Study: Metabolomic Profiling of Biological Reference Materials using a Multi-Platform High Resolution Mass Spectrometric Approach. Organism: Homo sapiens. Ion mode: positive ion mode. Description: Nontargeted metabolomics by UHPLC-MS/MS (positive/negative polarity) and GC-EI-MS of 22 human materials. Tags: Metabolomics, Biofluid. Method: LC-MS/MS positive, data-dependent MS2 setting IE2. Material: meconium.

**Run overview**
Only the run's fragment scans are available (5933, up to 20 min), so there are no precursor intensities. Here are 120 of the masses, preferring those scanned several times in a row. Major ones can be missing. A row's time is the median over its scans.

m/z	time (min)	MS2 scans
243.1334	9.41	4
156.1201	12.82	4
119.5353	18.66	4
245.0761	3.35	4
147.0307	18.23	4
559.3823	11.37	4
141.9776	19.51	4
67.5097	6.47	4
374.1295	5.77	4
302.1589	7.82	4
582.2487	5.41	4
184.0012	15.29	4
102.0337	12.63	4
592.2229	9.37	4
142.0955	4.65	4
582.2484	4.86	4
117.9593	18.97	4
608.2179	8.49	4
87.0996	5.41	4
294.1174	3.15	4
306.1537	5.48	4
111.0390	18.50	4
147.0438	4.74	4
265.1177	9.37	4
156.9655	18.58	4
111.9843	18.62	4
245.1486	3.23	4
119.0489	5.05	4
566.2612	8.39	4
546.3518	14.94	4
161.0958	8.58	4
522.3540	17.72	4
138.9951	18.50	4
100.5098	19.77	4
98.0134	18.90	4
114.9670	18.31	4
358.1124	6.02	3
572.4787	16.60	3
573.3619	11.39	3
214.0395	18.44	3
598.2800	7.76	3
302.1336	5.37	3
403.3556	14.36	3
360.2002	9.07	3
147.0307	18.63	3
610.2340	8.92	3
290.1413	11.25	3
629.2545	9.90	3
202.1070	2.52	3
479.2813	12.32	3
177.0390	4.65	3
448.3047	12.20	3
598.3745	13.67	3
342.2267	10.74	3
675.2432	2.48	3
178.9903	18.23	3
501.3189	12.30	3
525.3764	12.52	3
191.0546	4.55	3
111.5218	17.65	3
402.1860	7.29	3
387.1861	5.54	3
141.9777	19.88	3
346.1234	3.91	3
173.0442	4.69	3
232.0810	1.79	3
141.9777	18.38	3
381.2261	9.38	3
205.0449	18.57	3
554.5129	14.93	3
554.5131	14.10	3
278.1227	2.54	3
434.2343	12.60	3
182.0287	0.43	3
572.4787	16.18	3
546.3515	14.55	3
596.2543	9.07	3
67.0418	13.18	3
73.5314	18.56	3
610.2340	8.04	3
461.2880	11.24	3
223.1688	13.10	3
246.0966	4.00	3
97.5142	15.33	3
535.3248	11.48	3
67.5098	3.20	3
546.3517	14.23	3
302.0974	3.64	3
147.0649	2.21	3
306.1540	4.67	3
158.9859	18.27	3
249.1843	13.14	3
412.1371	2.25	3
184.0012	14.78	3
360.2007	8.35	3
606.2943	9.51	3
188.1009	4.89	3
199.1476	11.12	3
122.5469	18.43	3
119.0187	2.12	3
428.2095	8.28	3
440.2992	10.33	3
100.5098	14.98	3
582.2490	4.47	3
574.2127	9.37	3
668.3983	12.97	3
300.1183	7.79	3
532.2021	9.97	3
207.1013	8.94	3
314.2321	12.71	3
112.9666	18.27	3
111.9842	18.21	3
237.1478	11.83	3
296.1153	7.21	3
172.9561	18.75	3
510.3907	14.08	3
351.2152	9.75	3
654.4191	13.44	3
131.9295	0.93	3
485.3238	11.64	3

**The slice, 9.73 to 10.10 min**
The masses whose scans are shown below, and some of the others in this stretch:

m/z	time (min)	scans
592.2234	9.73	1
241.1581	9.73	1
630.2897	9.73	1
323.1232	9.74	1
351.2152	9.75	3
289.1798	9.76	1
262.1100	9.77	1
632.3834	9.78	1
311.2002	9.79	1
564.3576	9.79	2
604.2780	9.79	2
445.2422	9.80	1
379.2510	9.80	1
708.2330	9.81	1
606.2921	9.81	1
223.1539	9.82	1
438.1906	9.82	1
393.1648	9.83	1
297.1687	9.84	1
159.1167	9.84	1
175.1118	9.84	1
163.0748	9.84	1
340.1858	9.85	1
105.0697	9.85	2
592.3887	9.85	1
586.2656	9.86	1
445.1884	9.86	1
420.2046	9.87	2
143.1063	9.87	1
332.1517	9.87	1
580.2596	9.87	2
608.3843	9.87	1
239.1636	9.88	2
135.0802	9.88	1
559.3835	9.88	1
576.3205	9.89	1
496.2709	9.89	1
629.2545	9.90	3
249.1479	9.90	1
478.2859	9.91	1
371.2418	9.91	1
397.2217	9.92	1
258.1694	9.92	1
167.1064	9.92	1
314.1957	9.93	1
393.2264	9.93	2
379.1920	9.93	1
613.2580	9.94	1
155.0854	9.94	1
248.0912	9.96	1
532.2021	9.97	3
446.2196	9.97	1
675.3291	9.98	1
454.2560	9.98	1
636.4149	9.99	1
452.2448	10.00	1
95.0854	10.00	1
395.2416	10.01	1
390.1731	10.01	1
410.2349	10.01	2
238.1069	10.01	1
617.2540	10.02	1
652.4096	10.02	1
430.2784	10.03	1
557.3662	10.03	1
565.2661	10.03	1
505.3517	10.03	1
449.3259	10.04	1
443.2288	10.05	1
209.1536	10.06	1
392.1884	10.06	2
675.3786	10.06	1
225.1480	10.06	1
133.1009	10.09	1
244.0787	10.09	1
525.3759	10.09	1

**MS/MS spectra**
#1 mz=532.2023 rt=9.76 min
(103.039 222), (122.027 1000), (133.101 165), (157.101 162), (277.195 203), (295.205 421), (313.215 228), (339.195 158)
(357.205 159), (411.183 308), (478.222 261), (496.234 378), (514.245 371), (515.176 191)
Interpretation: Precursor loses NH3 to 515.176. Small ions: 157.101 C12H13+, 133.101 C10H13+, 103.039 C4H7O3+. Formula: undetermined. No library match.

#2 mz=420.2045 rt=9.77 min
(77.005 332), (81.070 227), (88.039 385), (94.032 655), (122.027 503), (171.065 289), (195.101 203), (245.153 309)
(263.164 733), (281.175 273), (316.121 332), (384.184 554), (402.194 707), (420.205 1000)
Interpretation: C19H34NO7S+; most likely C19H33NO7S as [M+H]+. No structure assigned.
Peak assignments:
m/z 420.205 C19H34NO7S+ (precursor)
m/z 402.194 C19H32NO6S+
m/z 384.184 C19H30NO5S+
m/z 316.121 C14H22NO5S+
m/z 281.175 C16H25O4+
m/z 263.164 C16H23O3+
m/z 245.153 C16H21O2+
m/z 195.101 C11H15O3+
m/z 171.065 C8H11O4+
m/z 122.027 C3H8NO2S+
m/z 94.032 C2H8NOS+
m/z 88.039 C3H6NO2+
m/z 81.070 C6H9+
m/z 77.005 C2H5OS+

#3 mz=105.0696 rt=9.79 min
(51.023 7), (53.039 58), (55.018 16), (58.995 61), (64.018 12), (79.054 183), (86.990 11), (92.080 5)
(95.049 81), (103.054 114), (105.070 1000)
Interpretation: Ion formula C8H9+; adduct and structure open.

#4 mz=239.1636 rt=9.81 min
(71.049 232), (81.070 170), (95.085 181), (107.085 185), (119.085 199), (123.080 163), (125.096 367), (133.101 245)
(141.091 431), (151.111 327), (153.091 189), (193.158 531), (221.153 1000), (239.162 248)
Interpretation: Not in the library, but it fragments like 1-methyl-4-(6-methylhept-5-en-2-yl)-2,3-dioxabicyclo[2.2.2]oct-5-ene (CC(C)=CCCC(C)C12C=CC(C)(CC1)OO2) offset by +1.9793 = +O -CH2. So [M+H]+ of C14H22O3. Treat the relationship as a lead only.
Peak assignments:
m/z 239.162 C14H23O3+ (precursor)
m/z 221.153 C14H21O2+
m/z 193.158 C13H21O+
m/z 153.091 C9H13O2+
m/z 151.111 C10H15O+
m/z 141.091 C8H13O2+
m/z 133.101 C10H13+
m/z 125.096 C8H13O+
m/z 123.080 C8H11O+
m/z 119.085 C9H11+
m/z 107.085 C8H11+
m/z 95.085 C7H11+
m/z 81.070 C6H9+
m/z 71.049 C4H7O+

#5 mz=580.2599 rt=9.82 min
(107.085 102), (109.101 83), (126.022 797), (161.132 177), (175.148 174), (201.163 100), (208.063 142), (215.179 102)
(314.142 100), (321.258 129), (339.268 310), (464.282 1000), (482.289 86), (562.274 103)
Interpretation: Tentatively taurodeoxycholic acid 3-sulfate, CC(CCC(=O)NCCS(=O)(=O)O)C1CCC2C3CCC4CC(OS(=O)(=O)O)CCC4(C)C3CC(O)C12C (C26H45NO9S2, [M+H]+). Class: Steroids and steroid derivatives.
Structure candidates for C26H45NO9S2 [M+H]+, most likely first:
taurodeoxycholic acid 3-sulfate, CC(CCC(=O)NCCS(=O)(=O)O)C1CCC2C3CCC4CC(OS(=O)(=O)O)CCC4(C)C3CC(O)C12C 52%
Taurochenodeoxycholic acid 7-sulfate, CC(CCC(=O)NCCS(=O)(=O)O)C1CCC2C3C(OS(=O)(=O)O)CC4CC(O)CCC4(C)C3CCC12C 4%
not listed 44%
Peak assignments:
m/z 339.268 C24H35O+
m/z 321.258 C24H33+
m/z 314.142 C15H24NO4S+
m/z 215.179 C16H23+
m/z 208.063 C7H14NO4S+
m/z 201.163 C15H21+
m/z 175.148 C13H19+
m/z 161.132 C12H17+
m/z 126.022 C2H8NO3S+
m/z 109.101 C8H13+
m/z 107.085 C8H11+

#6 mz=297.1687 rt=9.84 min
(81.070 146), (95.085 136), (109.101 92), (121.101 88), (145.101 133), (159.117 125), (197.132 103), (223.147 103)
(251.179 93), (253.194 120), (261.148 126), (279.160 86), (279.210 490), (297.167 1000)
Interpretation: Precursor loses 2 H2O to 261.148. Small ions: 159.117 C12H15+, 145.101 C11H13+, 121.101 C9H13+, 109.101 C8H13+, 95.085 C7H11+, 81.070 C6H9+. Formula: undetermined. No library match.

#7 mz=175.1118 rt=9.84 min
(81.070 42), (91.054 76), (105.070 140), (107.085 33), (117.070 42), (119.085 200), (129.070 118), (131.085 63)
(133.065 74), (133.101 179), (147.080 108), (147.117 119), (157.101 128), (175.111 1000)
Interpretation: Precursor loses H2O to 157.101, CO to 147.117, C2H2O to 133.101, C2H6O to 129.070. Small ions: 157.101 C12H13+, 147.117 C11H15+, 133.101 C10H13+, 131.085 C10H11+, 129.070 C10H9+, 119.085 C9H11+, 117.070 C9H9+, 107.085 C8H11+, 105.070 C8H9+, 91.054 C7H7+, 81.070 C6H9+. Possible markers: 91.054 (benzyl or tropylium). Formula: undetermined. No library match.

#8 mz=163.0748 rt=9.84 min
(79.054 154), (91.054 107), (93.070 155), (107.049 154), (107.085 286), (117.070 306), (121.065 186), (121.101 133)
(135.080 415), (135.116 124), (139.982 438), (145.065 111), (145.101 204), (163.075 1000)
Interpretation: Ion formula C10H11O2+; adduct and structure open.
Peak assignments:
m/z 163.075 C10H11O2+ (precursor)
m/z 145.065 C10H9O+
m/z 135.080 C9H11O+
m/z 121.065 C8H9O+
m/z 117.070 C9H9+
m/z 107.085 C8H11+
m/z 107.049 C7H7O+
m/z 93.070 C7H9+
m/z 91.054 C7H7+
m/z 79.054 C6H7+

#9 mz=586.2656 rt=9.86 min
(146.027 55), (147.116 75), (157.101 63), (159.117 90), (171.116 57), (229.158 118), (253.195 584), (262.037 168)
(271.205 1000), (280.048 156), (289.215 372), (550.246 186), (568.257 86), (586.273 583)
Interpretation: Precursor loses 2 H2O to 550.246. Tentative formulas, best first: C28H44NO10S+ 0.50. Assuming C28H44NO10S+: peaks explained: 568.257 C28H42NO9S+, 550.246 C28H40NO8S+, 289.215 C19H29O2+, 280.048 C9H14NO7S+, 271.205 C19H27O+, 262.037 C9H12NO6S+, 253.195 C19H25+, 229.158 C16H21O+, 171.116 C13H15+, 159.117 C12H15+, 157.101 C12H13+, 147.116 C11H15+, 146.027 C5H8NO2S+. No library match.

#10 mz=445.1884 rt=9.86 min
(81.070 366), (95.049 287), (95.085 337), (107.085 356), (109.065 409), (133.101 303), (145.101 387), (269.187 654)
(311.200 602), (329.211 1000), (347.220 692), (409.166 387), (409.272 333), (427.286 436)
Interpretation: Small ions: 145.101 C11H13+, 133.101 C10H13+, 109.065 C7H9O+, 107.085 C8H11+, 95.085 C7H11+, 95.049 C6H7O+, 81.070 C6H9+. Formula: undetermined. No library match.

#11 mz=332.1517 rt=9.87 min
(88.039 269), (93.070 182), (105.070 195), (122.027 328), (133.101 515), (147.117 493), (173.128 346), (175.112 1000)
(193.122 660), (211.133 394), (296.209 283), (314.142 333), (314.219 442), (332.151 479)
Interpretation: Tentative composition C15H26NO5S+.
Peak assignments:
m/z 332.151 C15H26NO5S+ (precursor)
m/z 314.142 C15H24NO4S+
m/z 211.133 C12H19O3+
m/z 193.122 C12H17O2+
m/z 175.112 C12H15O+
m/z 147.117 C11H15+
m/z 133.101 C10H13+
m/z 122.027 C3H8NO2S+
m/z 105.070 C8H9+
m/z 93.070 C7H9+
m/z 88.039 C3H6NO2+

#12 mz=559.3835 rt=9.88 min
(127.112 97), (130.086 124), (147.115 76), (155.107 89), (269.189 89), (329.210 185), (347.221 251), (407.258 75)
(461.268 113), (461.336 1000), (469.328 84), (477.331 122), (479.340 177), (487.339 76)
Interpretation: Small ions: 155.107 C9H15O2+, 130.086 C6H12NO2+, 127.112 C8H15O+. Formula: undetermined. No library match.

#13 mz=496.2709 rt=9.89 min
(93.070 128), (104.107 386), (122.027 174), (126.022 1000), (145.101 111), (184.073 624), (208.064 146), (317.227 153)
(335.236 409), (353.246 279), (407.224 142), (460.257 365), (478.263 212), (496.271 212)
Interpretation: Precursor ion composition C26H42NO6S+; no structure assigned.
Peak assignments:
m/z 496.271 C26H42NO6S+ (precursor)
m/z 478.263 C26H40NO5S+
m/z 407.224 C23H35O4S+
m/z 353.246 C24H33O2+
m/z 335.236 C24H31O+
m/z 317.227 C24H29+
m/z 208.064 C7H14NO4S+
m/z 145.101 C11H13+
m/z 126.022 C2H8NO3S+
m/z 122.027 C3H8NO2S+
m/z 104.107 C5H14NO+
m/z 93.070 C7H9+

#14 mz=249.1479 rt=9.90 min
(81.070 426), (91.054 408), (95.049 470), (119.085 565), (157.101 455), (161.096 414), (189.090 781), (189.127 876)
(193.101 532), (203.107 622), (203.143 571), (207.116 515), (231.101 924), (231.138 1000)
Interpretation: Ion formula C15H21O3+; adduct and structure open.
Peak assignments:
m/z 231.138 C15H19O2+
m/z 203.143 C14H19O+
m/z 203.107 C13H15O2+
m/z 189.127 C13H17O+
m/z 189.090 C12H13O2+
m/z 161.096 C11H13O+
m/z 157.101 C12H13+
m/z 119.085 C9H11+
m/z 95.049 C6H7O+
m/z 91.054 C7H7+
m/z 81.070 C6H9+

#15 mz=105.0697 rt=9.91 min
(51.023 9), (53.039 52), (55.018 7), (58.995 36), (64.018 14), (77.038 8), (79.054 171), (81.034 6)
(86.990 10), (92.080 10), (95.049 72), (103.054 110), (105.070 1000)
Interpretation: Ion formula C8H9+; adduct and structure open.
Peak assignments:
m/z 105.070 C8H9+ (precursor)
m/z 79.054 C6H7+
m/z 77.038 C6H5+
m/z 53.039 C4H5+
m/z 51.023 C4H3+

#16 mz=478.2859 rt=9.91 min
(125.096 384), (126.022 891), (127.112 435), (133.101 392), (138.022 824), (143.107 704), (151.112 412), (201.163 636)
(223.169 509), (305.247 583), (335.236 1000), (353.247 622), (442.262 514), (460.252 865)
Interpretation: Small ions: 151.112 C10H15O+, 143.107 C8H15O2+, 133.101 C10H13+, 127.112 C8H15O+, 125.096 C8H13O+. Formula: undetermined. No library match.

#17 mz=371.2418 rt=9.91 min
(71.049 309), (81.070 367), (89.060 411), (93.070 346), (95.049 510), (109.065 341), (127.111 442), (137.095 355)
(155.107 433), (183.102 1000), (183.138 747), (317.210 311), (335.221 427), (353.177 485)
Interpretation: C20H35O6+; most likely C20H34O6 as [M+H]+. No structure assigned.
Peak assignments:
m/z 335.221 C20H31O4+
m/z 317.210 C20H29O3+
m/z 183.138 C11H19O2+
m/z 183.102 C10H15O3+
m/z 155.107 C9H15O2+
m/z 137.095 C9H13O+
m/z 127.111 C8H15O+
m/z 109.065 C7H9O+
m/z 95.049 C6H7O+
m/z 93.070 C7H9+
m/z 89.060 C4H9O2+
m/z 81.070 C6H9+
m/z 71.049 C4H7O+

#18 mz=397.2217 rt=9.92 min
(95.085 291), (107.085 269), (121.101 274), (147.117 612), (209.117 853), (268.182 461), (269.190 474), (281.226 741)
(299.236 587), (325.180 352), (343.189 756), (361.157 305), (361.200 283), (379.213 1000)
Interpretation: Tentative composition C21H33O7+.
Peak assignments:
m/z 361.200 C21H29O5+
m/z 343.189 C21H27O4+
m/z 325.180 C21H25O3+
m/z 269.190 C19H25O+
m/z 268.182 C19H24O+•
m/z 209.117 C12H17O3+
m/z 147.117 C11H15+
m/z 121.101 C9H13+
m/z 107.085 C8H11+
m/z 95.085 C7H11+

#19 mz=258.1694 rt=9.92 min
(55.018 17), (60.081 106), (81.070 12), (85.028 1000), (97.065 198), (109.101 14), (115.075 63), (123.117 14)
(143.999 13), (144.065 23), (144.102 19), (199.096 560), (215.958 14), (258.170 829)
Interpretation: acylcarnitine; CAR 6:1; C13H23NO4; [M+H]+.
Peak assignments:
m/z 258.170 C13H24NO4+ (precursor)
m/z 199.096 C10H15O4+
m/z 115.075 C6H11O2+
m/z 97.065 C6H9O+
m/z 85.028 C4H5O2+
m/z 60.081 C3H10N+

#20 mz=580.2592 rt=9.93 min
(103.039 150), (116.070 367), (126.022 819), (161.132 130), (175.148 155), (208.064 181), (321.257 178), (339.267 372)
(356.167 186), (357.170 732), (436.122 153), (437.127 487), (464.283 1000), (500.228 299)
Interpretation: Small ions: 161.132 C12H17+, 116.070 C5H10NO2+, 103.039 C4H7O3+. Formula: undetermined. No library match.

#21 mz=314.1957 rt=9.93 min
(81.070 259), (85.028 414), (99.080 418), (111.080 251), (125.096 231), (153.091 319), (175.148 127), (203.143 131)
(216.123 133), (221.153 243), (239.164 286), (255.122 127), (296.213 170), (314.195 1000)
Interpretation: [M+H]+ of CAR 9:2;O, C16H27NO5 (rule-based lipid annotation).
Peak assignments:
m/z 314.195 C16H28NO5+ (precursor)
m/z 255.122 C13H19O5+
m/z 239.164 C14H23O3+
m/z 221.153 C14H21O2+
m/z 216.123 C10H18NO4+
m/z 203.143 C14H19O+
m/z 175.148 C13H19+
m/z 153.091 C9H13O2+
m/z 125.096 C8H13O+
m/z 111.080 C7H11O+
m/z 99.080 C6H11O+
m/z 85.028 C4H5O2+
m/z 81.070 C6H9+

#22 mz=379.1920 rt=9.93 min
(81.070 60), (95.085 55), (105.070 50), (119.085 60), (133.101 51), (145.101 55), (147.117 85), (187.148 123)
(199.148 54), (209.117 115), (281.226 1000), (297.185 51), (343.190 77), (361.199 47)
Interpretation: Tentative composition C21H31O4S+.
Peak assignments:
m/z 343.190 C21H27O4+
m/z 297.185 C20H25O2+
m/z 281.226 C21H29+
m/z 209.117 C12H17O3+
m/z 199.148 C15H19+
m/z 187.148 C14H19+
m/z 147.117 C11H15+
m/z 145.101 C11H13+
m/z 133.101 C10H13+
m/z 119.085 C9H11+
m/z 105.070 C8H9+
m/z 95.085 C7H11+
m/z 81.070 C6H9+

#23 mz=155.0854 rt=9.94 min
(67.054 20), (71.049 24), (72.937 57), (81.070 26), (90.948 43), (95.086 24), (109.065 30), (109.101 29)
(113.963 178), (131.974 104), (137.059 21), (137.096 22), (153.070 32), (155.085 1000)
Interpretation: Ion formula C12H11+; adduct and structure open. May be an in-source fragment.

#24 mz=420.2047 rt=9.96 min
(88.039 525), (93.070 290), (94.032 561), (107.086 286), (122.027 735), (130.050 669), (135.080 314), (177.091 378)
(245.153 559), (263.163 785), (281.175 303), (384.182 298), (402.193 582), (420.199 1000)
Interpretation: Tentative formulas, best first: C19H34NO7S+ 0.82. The first would be C19H33NO7S as [M+H]+. Assuming C19H34NO7S+: assigned product ions: 402.193 C19H32NO6S+, 384.182 C19H30NO5S+, 281.175 C16H25O4+, 263.163 C16H23O3+, 245.153 C16H21O2+, 177.091 C11H13O2+, 135.080 C9H11O+, 130.050 C5H8NO3+, 122.027 C3H8NO2S+, 107.086 C8H11+, 94.032 C2H8NOS+, 93.070 C7H9+, 88.039 C3H6NO2+. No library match.

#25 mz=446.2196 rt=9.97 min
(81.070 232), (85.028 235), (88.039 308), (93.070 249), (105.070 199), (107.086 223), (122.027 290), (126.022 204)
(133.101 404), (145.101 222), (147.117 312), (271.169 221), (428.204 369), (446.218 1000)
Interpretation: Tentative composition C21H36NO7S+.
Peak assignments:
m/z 446.218 C21H36NO7S+ (precursor)
m/z 271.169 C18H23O2+
m/z 147.117 C11H15+
m/z 145.101 C11H13+
m/z 133.101 C10H13+
m/z 126.022 C2H8NO3S+
m/z 122.027 C3H8NO2S+
m/z 107.086 C8H11+
m/z 105.070 C8H9+
m/z 93.070 C7H9+
m/z 88.039 C3H6NO2+
m/z 85.028 C4H5O2+
m/z 81.070 C6H9+

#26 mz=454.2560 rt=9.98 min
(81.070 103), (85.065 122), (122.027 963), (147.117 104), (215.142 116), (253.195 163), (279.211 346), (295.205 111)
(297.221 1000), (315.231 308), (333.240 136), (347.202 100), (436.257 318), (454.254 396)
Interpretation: Small ions: 147.117 C11H15+, 85.065 C5H9O+, 81.070 C6H9+. Formula: undetermined. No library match.

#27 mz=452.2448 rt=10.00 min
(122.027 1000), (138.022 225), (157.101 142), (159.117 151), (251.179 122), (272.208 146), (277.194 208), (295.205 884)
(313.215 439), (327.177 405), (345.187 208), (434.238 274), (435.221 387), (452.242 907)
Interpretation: Tentative formulas, best first: C24H38NO5S+ 0.77. Assuming C24H38NO5S+: assigned product ions: 435.221 C24H35O5S+, 345.187 C21H29O2S+, 327.177 C21H27OS+, 313.215 C21H29O2+, 295.205 C21H27O+, 277.194 C21H25+, 251.179 C19H23+, 159.117 C12H15+, 157.101 C12H13+. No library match.

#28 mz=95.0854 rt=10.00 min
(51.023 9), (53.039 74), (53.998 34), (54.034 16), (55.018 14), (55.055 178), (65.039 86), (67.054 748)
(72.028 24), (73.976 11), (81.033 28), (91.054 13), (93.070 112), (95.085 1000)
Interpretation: Ion formula C7H11+; adduct and structure open.
Peak assignments:
m/z 95.085 C7H11+ (precursor)
m/z 67.054 C5H7+
m/z 65.039 C5H5+
m/z 55.055 C4H7+
m/z 53.039 C4H5+

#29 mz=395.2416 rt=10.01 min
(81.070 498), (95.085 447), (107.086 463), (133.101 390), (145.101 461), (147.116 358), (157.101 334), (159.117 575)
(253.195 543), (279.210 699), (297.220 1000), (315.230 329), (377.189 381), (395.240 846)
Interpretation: Level 4: C22H35O6+.
Peak assignments:
m/z 395.240 C22H35O6+ (precursor)
m/z 315.230 C21H31O2+
m/z 297.220 C21H29O+
m/z 279.210 C21H27+
m/z 253.195 C19H25+
m/z 159.117 C12H15+
m/z 157.101 C12H13+
m/z 147.116 C11H15+
m/z 145.101 C11H13+
m/z 133.101 C10H13+
m/z 107.086 C8H11+
m/z 95.085 C7H11+
m/z 81.070 C6H9+

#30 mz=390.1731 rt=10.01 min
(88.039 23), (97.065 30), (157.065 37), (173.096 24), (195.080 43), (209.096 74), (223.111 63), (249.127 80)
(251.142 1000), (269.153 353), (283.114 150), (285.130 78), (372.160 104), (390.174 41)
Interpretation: Ion formula C21H28NO4S+; adduct and structure open.
Peak assignments:
m/z 390.174 C21H28NO4S+ (precursor)
m/z 285.130 C18H21OS+
m/z 283.114 C18H19OS+
m/z 269.153 C18H21O2+
m/z 251.142 C18H19O+
m/z 249.127 C18H17O+
m/z 223.111 C16H15O+
m/z 209.096 C15H13O+
m/z 195.080 C14H11O+

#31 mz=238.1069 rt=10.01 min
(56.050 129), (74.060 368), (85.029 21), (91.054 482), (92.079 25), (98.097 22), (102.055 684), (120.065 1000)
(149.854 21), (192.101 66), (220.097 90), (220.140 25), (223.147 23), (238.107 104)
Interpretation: Level 2: C12H15NO4 | [M+H]+ | C(C(=O)NC(C(=O)O)C(C)O)c1ccccc1.
Peak assignments:
m/z 238.107 C12H16NO4+ (precursor)
m/z 220.097 C12H14NO3+
m/z 192.101 C11H14NO2+
m/z 120.065 C4H10NO3+ from *NC(C(=O)O)C(C)O
m/z 102.055 C4H8NO2+
m/z 91.054 C7H7+ benzyl/tropylium
m/z 74.060 C3H8NO+
m/z 56.050 C3H6N+

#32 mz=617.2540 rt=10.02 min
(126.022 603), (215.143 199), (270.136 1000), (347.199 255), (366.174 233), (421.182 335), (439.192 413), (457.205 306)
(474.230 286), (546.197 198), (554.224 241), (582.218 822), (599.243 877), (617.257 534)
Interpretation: Formula only (level 4): C27H31F3N10O4, [M+H]+.
Peak assignments:
m/z 617.257 C27H32F3N10O4+ (precursor)
m/z 599.243 C27H30F3N10O3+
m/z 582.218 C27H27F3N9O3+
m/z 554.224 C26H27F3N9O2+
m/z 546.197 C27H23F3N9O+

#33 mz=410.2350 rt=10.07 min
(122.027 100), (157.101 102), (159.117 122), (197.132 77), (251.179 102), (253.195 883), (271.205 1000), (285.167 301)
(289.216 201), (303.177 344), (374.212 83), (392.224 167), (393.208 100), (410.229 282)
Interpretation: Ion formula C22H36NO4S+; adduct and structure open.
Peak assignments:
m/z 393.208 C22H33O4S+
m/z 392.224 C22H34NO3S+
m/z 303.177 C19H27OS+
m/z 289.216 C19H29O2+
m/z 285.167 C19H25S+
m/z 271.205 C19H27O+
m/z 253.195 C19H25+
m/z 251.179 C19H23+
m/z 197.132 C15H17+
m/z 159.117 C12H15+
m/z 157.101 C12H13+
m/z 122.027 C3H8NO2S+

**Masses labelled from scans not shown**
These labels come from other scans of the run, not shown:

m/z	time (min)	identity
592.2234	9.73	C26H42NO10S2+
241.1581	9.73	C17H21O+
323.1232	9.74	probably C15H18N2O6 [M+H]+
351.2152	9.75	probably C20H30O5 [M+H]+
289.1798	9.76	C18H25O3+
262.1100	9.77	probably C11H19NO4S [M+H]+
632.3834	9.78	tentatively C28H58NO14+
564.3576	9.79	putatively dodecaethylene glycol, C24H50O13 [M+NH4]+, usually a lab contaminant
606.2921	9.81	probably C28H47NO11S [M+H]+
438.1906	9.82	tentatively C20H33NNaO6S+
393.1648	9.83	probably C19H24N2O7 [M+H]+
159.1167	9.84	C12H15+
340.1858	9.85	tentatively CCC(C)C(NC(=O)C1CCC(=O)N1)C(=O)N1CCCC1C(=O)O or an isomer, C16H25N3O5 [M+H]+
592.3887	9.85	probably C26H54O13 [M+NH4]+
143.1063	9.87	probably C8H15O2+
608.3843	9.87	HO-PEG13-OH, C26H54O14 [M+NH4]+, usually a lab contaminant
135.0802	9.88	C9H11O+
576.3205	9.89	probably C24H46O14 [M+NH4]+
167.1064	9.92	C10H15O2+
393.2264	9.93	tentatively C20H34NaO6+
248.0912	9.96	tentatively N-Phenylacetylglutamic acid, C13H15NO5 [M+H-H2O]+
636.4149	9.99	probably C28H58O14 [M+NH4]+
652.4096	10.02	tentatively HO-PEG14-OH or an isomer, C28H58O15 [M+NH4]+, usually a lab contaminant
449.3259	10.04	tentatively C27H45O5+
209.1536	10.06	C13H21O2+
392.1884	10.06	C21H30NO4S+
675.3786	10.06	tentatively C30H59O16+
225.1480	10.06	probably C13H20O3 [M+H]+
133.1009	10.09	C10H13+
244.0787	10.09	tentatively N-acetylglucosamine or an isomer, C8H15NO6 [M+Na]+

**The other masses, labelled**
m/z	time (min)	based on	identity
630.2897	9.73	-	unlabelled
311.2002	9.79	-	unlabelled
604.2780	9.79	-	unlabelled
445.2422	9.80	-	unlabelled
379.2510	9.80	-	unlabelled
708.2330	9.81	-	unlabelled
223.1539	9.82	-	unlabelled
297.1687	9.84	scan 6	unlabelled
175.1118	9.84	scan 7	unlabelled
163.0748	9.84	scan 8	C10H11O2+
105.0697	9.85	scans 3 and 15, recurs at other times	probably C8H9+ (perhaps background, or a peak's tail)
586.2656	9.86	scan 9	unlabelled
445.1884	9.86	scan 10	unlabelled
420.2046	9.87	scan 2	probably C19H33NO7S [M+H]+
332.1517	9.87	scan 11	tentatively C15H26NO5S+
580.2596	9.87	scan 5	tentatively taurodeoxycholic acid 3-sulfate, C26H45NO9S2 [M+H]+
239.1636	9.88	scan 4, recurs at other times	probably C14H22O3 [M+H]+ (perhaps background, or a peak's tail)
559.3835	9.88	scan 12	unlabelled
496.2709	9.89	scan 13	C26H42NO6S+
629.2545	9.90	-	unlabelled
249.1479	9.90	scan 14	C15H21O3+
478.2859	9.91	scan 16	unlabelled
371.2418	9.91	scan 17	probably C20H34O6 [M+H]+
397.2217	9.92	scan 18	tentatively C21H33O7+
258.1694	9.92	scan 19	CAR 6:1, C13H23NO4 [M+H]+
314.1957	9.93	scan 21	CAR 9:2;O, C16H27NO5 [M+H]+
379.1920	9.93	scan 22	tentatively C21H31O4S+
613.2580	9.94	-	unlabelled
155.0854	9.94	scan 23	probably C12H11+
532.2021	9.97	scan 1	unlabelled
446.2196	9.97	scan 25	tentatively C21H36NO7S+
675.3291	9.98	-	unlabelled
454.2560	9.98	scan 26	unlabelled
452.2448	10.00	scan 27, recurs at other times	unlabelled (perhaps background, or a peak's tail)
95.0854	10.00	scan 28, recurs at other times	C7H11+ (perhaps background, or a peak's tail)
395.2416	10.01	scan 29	C22H35O6+
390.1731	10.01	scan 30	C21H28NO4S+
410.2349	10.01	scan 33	C22H36NO4S+
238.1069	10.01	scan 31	putatively CC(O)C(NC(=O)Cc1ccccc1)C(=O)O, C12H15NO4 [M+H]+
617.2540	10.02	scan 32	probably C27H31F3N10O4 [M+H]+
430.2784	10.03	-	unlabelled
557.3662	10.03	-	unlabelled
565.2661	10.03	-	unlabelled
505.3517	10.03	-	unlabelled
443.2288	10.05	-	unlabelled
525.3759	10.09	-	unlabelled